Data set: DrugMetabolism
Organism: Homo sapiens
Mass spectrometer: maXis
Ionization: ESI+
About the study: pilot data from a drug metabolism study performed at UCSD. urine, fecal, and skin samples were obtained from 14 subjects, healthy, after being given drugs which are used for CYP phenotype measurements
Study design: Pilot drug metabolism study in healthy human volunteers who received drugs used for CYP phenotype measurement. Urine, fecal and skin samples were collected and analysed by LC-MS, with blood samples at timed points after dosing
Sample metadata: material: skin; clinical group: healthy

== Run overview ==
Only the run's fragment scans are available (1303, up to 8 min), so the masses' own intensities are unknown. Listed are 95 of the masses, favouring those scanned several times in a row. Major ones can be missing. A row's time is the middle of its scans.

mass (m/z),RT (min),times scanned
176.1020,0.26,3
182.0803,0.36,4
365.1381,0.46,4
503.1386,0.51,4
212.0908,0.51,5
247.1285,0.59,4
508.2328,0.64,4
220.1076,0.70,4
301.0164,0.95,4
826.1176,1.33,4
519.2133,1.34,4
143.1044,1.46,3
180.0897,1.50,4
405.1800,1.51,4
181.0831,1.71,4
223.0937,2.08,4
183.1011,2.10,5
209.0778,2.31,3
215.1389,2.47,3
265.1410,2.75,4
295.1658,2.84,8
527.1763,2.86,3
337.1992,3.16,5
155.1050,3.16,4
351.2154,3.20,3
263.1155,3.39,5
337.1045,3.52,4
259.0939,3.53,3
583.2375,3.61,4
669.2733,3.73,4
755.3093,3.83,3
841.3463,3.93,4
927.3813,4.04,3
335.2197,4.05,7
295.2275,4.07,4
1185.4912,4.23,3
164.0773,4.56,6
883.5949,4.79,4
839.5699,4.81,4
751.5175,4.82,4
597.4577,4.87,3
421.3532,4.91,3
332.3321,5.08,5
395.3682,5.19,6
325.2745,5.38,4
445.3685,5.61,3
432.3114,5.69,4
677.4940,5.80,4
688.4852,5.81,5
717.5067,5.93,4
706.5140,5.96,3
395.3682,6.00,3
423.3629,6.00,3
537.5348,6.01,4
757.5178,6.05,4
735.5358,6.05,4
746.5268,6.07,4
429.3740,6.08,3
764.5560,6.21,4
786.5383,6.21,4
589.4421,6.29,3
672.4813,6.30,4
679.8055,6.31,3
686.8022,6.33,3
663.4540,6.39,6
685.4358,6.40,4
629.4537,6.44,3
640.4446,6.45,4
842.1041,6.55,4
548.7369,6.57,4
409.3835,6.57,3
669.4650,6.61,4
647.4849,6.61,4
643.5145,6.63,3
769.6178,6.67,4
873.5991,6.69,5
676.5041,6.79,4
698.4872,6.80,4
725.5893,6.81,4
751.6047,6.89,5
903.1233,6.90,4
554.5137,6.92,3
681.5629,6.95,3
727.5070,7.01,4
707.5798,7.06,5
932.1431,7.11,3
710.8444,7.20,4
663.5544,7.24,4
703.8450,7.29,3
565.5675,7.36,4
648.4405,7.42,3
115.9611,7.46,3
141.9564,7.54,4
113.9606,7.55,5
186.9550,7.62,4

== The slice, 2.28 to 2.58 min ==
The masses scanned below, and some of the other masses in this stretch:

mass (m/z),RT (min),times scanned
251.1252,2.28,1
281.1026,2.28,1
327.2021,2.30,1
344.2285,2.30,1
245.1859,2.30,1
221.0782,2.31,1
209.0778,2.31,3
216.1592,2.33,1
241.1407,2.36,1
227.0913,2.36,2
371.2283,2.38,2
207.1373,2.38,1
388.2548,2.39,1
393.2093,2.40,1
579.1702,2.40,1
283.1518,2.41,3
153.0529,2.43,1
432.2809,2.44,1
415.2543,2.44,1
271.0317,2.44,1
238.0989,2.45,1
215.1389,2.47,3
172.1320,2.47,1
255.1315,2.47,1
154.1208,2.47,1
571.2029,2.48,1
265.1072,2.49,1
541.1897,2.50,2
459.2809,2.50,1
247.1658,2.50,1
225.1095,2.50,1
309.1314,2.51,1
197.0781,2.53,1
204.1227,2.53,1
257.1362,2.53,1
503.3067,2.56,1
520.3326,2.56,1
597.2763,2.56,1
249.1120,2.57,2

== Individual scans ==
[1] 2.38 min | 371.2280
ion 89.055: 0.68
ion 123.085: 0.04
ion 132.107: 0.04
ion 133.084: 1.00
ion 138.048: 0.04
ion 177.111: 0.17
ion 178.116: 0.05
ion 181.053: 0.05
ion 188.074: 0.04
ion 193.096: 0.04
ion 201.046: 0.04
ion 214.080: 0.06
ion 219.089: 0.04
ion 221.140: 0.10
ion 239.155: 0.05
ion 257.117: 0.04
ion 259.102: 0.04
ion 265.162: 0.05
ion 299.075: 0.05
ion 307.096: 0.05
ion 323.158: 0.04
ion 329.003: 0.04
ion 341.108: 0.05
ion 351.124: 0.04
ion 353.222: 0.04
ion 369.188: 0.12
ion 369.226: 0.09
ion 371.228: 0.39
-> Ion formula C16H35O9+; adduct and structure open. A better scan would help confirm this. Confidence 0.93.
Peaks:
  371.228: C16H35O9+ (precursor)
  265.162: C12H25O6+
  259.102: C8H19O9+
  177.111: C8H17O4+
  133.084: C6H13O3+

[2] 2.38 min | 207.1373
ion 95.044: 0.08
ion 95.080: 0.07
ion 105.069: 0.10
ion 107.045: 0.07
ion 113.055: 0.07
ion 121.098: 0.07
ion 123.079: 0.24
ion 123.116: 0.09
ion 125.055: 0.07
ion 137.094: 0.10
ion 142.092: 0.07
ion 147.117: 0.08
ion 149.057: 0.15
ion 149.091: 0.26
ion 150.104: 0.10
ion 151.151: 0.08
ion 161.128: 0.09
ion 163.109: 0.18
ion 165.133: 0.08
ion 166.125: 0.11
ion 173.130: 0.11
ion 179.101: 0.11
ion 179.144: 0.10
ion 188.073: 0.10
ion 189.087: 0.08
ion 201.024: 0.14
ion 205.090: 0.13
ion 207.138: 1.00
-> Ion formula C13H19O2+; adduct and structure open.

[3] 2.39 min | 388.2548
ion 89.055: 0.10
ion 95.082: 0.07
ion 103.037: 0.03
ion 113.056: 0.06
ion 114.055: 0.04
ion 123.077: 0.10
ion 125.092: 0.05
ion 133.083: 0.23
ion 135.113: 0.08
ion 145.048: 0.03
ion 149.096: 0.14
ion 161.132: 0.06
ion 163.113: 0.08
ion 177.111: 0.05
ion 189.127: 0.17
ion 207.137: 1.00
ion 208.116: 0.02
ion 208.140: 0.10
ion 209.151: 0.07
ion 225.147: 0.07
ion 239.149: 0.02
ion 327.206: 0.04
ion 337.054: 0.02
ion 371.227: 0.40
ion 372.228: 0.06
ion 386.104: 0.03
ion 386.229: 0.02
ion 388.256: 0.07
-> [M+NH4]+ of C16H34O9, probably Octaethylene glycol, OCCOCCOCCOCCOCCOCCOCCOCCO. Confidence 0.80. Class: Organooxygen compounds.
Peaks:
  388.256: C16H38NO9+ (precursor)
  371.227: C16H35O9+
  225.147: C13H21O3+
  209.151: C13H21O2+
  207.137: C13H19O2+
  189.127: C13H17O+
  177.111: C8H17O4+ (piece *CCOCCOCCOCCO)
  161.132: C12H17+
  149.096: C10H13O+
Candidates for C16H34O9 [M+NH4]+, with the chance of each:
  Octaethylene glycol, OCCOCCOCCOCCOCCOCCOCCOCCO 80%
  none of these 20%

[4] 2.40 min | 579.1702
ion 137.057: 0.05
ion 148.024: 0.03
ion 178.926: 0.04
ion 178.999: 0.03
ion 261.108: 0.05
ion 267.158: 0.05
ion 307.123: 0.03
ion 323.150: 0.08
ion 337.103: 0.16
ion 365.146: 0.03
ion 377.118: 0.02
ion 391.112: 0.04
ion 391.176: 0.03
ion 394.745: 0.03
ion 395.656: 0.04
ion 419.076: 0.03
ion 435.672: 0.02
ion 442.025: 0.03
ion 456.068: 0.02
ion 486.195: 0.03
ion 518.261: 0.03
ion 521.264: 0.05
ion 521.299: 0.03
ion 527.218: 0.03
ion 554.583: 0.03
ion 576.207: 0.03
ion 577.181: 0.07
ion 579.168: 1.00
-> Ion formula probably C27H31O14+.

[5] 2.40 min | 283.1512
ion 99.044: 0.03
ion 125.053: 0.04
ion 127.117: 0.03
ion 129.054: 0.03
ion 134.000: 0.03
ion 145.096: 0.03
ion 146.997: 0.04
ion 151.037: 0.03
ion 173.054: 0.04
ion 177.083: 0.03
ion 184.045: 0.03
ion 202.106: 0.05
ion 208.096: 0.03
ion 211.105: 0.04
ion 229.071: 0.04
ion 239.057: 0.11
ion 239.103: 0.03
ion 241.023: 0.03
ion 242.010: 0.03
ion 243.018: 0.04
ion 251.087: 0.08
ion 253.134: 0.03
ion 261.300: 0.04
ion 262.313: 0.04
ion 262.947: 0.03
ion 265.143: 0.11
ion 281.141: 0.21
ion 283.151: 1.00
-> Ion formula probably C15H23O5+. A better scan would help confirm this.

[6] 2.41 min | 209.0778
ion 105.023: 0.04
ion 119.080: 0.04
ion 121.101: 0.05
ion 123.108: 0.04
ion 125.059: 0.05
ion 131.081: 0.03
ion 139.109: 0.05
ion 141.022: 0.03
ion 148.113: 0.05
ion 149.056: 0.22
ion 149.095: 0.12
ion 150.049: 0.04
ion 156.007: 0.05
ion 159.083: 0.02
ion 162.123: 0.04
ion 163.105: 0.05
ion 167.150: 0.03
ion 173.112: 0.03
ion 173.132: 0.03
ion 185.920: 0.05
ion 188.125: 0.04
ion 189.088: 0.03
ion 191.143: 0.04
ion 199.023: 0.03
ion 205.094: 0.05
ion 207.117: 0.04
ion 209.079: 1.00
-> Ion formula probably C9H14NaO4+. A better scan would help confirm this.

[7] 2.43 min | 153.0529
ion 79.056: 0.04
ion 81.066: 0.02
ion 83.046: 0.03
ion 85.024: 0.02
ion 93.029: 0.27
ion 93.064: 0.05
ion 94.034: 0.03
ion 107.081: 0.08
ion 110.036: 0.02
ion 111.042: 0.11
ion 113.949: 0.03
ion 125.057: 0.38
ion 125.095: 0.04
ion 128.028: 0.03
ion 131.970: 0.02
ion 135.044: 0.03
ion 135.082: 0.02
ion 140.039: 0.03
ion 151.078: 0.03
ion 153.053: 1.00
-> Ion formula C8H9O3+; adduct and structure open. A better scan would help confirm this.

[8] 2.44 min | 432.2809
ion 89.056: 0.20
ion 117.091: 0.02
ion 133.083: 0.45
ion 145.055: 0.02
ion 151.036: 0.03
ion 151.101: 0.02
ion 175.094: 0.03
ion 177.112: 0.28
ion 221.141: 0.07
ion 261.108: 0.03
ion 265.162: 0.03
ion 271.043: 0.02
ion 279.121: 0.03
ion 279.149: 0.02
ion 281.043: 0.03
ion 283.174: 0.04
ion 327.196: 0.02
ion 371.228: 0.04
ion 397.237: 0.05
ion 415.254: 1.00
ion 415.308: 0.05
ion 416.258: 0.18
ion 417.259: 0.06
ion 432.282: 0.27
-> [M+NH4]+ of C18H38O10; best candidate, uncertain: Nonaethylene glycol, OCCOCCOCCOCCOCCOCCOCCOCCOCCO. Another ion of the same compound would help confirm this. Confidence 0.56.
Peaks:
  432.282: C18H42NO10+ (precursor)
  415.254: C18H39O10+
  371.228: C16H35O9+
  177.112: C8H17O4+

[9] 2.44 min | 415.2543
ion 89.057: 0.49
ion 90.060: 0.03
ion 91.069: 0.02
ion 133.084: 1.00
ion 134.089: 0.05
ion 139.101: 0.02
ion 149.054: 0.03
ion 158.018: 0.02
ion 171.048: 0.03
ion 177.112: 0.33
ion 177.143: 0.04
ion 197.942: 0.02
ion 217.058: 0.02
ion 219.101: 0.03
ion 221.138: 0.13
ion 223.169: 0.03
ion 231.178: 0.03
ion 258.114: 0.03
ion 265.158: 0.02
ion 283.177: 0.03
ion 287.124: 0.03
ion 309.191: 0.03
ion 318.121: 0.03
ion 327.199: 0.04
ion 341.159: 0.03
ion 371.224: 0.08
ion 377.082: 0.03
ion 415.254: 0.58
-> Comes out with scan 8, and together they fit one molecule, C18H38O10, as [M+NH4]+ there and [M+H]+ here. [M+H]+ of C18H38O10, probably Nonaethylene glycol, OCCOCCOCCOCCOCCOCCOCCOCCOCCO. Confidence 0.82. Class: Organooxygen compounds.
Peaks:
  415.254: C18H39O10+ (precursor)
  371.224: C16H35O9+
  221.138: C10H21O5+ (piece *CCOCCOCCOCCOCCO)
  177.112: C8H17O4+ (piece *CCOCCOCCOCCO)
  133.084: C6H13O3+ (piece *CCOCCOCCO)
Candidates for C18H38O10 [M+H]+, with the chance of each:
  Nonaethylene glycol, OCCOCCOCCOCCOCCOCCOCCOCCOCCO 82%
  none of these 18%

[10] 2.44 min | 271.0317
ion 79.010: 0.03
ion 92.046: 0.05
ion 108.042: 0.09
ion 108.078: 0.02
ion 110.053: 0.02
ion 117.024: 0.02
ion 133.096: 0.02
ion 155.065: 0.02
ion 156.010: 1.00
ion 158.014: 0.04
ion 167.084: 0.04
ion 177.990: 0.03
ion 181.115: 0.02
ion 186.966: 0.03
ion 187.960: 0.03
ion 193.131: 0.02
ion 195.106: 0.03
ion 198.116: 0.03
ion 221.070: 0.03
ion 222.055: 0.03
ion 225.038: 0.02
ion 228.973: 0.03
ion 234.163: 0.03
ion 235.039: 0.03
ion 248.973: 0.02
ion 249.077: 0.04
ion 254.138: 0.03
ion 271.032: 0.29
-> [M+H]+ of C9H10N4O2S2; best candidate, uncertain: sulfamethizole, Cc1nnc(NS(=O)(=O)c2ccc(N)cc2)s1. Confidence 0.56. Class: Benzene and substituted derivatives.
Peaks:
  271.032: C9H11N4O2S2+ (precursor)
  156.010: C6H6NO2S+
Candidates for C9H10N4O2S2 [M+H]+, with the chance of each:
  sulfamethizole, Cc1nnc(NS(=O)(=O)c2ccc(N)cc2)s1 56%
  none of these 44%

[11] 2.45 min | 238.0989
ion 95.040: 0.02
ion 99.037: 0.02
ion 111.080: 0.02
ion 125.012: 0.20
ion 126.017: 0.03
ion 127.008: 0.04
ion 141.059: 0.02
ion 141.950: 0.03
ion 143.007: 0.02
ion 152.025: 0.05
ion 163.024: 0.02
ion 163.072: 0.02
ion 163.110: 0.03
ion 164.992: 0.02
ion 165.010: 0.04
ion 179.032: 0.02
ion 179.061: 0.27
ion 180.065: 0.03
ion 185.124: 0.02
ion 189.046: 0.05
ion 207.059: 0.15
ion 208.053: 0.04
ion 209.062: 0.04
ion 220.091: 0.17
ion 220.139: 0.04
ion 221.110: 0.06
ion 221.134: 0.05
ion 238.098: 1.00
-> [M+H]+ of C13H16ClNO; best candidate, uncertain: Ketamine, CNC1(c2ccccc2Cl)CCCCC1=O.

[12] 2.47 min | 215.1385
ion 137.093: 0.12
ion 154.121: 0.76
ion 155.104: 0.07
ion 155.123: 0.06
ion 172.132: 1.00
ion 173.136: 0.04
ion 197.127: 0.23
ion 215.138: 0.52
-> [M+H]+ of C10H18N2O3; a weak lead is Dethiobiotin, CC1NC(=O)NC1CCCCCC(=O)O or something close to it. Confidence 0.50.
Peaks:
  215.138: C10H19N2O3+ (precursor)
  197.127: C10H17N2O2+
  172.132: C9H18NO2+
  154.121: C9H16NO+
  137.093: C4H13N2O3+
Candidates for C10H18N2O3 [M+H]+, with the chance of each:
  Dethiobiotin, CC1NC(=O)NC1CCCCCC(=O)O 39%
  2-[1-[(carbamoylamino)methyl]cyclohexyl]acetic acid, NC(=O)NCC1(CC(=O)O)CCCCC1 16%
  none of these 45%

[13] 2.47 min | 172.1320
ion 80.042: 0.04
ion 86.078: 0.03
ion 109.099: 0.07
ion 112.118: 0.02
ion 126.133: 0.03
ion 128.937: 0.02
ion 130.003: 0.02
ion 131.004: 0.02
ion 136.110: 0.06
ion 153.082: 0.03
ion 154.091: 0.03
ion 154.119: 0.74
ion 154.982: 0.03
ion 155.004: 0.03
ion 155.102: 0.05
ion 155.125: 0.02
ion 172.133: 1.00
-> Ion formula C9H18NO2+; adduct and structure open. A better scan would help confirm this.

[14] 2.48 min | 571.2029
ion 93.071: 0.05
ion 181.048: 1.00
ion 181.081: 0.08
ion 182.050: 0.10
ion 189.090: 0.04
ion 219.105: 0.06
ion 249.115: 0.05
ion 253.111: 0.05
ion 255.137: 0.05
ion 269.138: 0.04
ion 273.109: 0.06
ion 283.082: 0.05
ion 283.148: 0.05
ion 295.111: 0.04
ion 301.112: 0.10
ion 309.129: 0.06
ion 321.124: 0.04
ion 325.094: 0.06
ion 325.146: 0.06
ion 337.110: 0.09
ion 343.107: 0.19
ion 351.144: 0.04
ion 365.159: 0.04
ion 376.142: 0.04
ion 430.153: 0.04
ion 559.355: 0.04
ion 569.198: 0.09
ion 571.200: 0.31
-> Ion C26H35O14+, likely [M+H]+ of C26H34O14; structure open. Confidence 0.92. Class: Tannins. A better scan would help confirm this.
Peaks:
  365.159: C19H25O7+
  351.144: C18H23O7+
  337.110: C13H21O10+
  325.146: C13H25O9+
  309.129: C16H21O6+
  301.112: C10H21O10+
  283.148: C22H19+
  283.082: C13H15O7+
  273.109: C16H17O4+
  269.138: C14H21O5+
  255.137: C17H19O2+
  181.048: C9H9O4+
  93.071: C7H9+

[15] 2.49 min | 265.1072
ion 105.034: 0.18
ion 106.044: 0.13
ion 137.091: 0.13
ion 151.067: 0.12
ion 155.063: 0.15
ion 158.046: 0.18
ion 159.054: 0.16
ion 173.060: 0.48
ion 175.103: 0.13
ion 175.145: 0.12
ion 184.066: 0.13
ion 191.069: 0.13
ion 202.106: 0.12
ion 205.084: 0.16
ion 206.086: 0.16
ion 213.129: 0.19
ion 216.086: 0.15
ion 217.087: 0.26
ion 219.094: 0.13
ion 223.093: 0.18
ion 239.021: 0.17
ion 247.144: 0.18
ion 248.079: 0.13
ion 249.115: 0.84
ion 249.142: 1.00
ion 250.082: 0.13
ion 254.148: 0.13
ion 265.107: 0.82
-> Ion formula C14H17O5+; adduct and structure open. A better scan would help confirm this. Much of the strong signal is not assigned to this ion.

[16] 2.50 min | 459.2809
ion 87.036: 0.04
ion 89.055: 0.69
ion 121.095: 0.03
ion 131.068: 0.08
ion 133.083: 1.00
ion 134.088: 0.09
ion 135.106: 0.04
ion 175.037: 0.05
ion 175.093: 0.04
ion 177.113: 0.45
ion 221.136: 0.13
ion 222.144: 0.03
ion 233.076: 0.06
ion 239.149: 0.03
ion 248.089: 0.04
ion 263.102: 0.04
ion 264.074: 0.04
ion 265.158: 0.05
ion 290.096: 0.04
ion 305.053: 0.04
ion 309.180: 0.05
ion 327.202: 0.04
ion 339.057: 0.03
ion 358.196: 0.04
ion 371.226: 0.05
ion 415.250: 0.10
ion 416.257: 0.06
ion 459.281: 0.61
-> Ion formula C20H43O11+; adduct and structure open. A better scan would help confirm this. Much of the strong signal is not assigned to this ion.

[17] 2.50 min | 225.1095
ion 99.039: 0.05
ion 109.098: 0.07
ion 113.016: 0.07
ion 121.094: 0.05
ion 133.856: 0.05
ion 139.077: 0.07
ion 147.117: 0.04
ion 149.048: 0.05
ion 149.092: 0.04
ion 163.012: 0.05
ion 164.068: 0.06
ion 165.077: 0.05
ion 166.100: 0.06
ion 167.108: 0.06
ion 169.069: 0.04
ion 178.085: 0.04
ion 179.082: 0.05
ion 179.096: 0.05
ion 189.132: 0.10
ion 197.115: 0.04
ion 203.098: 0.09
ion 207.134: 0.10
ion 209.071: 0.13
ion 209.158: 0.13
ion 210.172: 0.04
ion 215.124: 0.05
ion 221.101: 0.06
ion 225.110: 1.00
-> Ion formula probably C12H17O4+. A better scan would help confirm this.

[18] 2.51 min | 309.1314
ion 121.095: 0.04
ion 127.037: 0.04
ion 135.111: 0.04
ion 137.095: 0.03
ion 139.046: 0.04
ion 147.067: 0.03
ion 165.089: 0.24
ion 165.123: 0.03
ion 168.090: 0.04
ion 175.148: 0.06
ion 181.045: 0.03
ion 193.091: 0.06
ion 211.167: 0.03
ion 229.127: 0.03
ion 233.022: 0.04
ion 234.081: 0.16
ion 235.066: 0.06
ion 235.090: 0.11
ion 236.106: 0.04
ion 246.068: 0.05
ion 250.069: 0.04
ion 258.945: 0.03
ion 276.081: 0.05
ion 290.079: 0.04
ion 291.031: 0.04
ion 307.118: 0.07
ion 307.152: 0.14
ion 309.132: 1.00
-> Ion formula C14H22NaO6+; adduct and structure open. A better scan would help confirm this.

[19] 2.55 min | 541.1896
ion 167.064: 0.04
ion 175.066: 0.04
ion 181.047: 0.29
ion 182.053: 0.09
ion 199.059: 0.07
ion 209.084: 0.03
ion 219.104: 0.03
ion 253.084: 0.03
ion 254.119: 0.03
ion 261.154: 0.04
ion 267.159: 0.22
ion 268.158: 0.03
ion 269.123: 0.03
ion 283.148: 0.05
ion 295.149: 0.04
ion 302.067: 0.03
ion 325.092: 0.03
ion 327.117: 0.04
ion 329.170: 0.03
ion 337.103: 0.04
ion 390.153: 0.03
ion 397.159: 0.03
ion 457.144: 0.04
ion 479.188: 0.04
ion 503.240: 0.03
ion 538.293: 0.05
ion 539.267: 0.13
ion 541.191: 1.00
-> Ion formula probably C23H34NaO13+. Another ion of the same compound would help confirm this. Confidence 0.69.
Peaks:
  541.191: C23H34NaO13+ (precursor)
  479.188: C22H32NaO10+
  337.103: C20H17O5+
  327.117: C17H20NaO5+
  325.092: C15H17O8+
  269.123: C10H21O8+
  267.159: C15H23O4+
  199.059: C9H11O5+

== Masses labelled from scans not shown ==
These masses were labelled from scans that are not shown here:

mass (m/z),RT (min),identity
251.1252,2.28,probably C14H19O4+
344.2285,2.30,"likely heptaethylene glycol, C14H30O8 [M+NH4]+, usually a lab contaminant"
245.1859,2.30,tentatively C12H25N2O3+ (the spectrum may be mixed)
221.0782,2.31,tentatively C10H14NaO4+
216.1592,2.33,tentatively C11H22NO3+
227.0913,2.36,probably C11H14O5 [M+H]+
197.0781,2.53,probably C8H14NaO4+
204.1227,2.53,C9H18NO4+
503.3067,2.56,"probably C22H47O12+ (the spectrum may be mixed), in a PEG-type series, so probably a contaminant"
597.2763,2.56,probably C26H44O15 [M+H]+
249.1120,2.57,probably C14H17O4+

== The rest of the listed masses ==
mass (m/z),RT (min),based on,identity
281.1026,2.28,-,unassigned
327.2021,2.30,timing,"probably [M+H]+ of the molecule that gives 344.2285 (likely heptaethylene glycol), usually a lab contaminant"
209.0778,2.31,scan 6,tentatively C9H14NaO4+
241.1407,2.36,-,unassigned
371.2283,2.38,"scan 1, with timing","probably [M+H]+ of the molecule that gives 388.2548 (likely Octaethylene glycol), usually a lab contaminant"
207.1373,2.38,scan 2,probably C13H19O2+
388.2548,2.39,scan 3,"likely Octaethylene glycol, C16H34O9 [M+NH4]+, usually a lab contaminant"
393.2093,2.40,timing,"probably [M+Na]+ of the molecule that gives 388.2548 (likely Octaethylene glycol), usually a lab contaminant"
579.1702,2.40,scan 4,tentatively C27H31O14+
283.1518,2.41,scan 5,tentatively C15H23O5+
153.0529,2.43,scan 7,probably C8H9O3+
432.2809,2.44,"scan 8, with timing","probably [M+NH4]+ of the molecule that gives 415.2543 (likely Nonaethylene glycol), usually a lab contaminant"
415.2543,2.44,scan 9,"likely Nonaethylene glycol, C18H38O10 [M+H]+, usually a lab contaminant"
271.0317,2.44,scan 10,"tentatively sulfamethizole, C9H10N4O2S2 [M+H]+, often an added standard"
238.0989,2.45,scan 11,"tentatively Ketamine, C13H16ClNO [M+H]+"
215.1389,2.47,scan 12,"tentatively Dethiobiotin or an isomer, C10H18N2O3 [M+H]+"
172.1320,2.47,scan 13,probably C9H18NO2+
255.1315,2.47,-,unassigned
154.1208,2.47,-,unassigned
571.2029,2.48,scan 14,probably C26H34O14 [M+H]+
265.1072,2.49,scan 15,probably C14H17O5+ (the spectrum may be mixed)
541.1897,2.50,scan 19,tentatively C23H34NaO13+
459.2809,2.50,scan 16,"probably C20H43O11+ (the spectrum may be mixed), in a PEG-type series, so probably a contaminant"
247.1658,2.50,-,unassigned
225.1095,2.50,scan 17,tentatively C12H17O4+
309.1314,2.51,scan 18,probably C14H22NaO6+
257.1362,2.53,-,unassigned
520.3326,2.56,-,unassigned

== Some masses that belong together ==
- At 2.30 min, 2 masses probably come from one molecule, likely heptaethylene glycol (C14H30O8), usually a lab contaminant: 344.2285 [M+NH4]+ and 327.2021 [M+H]+.
- At 2.39 min, 3 masses probably come from one molecule, likely Octaethylene glycol (C16H34O9), usually a lab contaminant: 388.2548 [M+NH4]+, 371.2283 [M+H]+ and 393.2093 [M+Na]+.
- At 2.44 min, 2 masses probably come from one molecule, likely Nonaethylene glycol (C18H38O10), usually a lab contaminant: 415.2543 [M+H]+ and 432.2809 [M+NH4]+.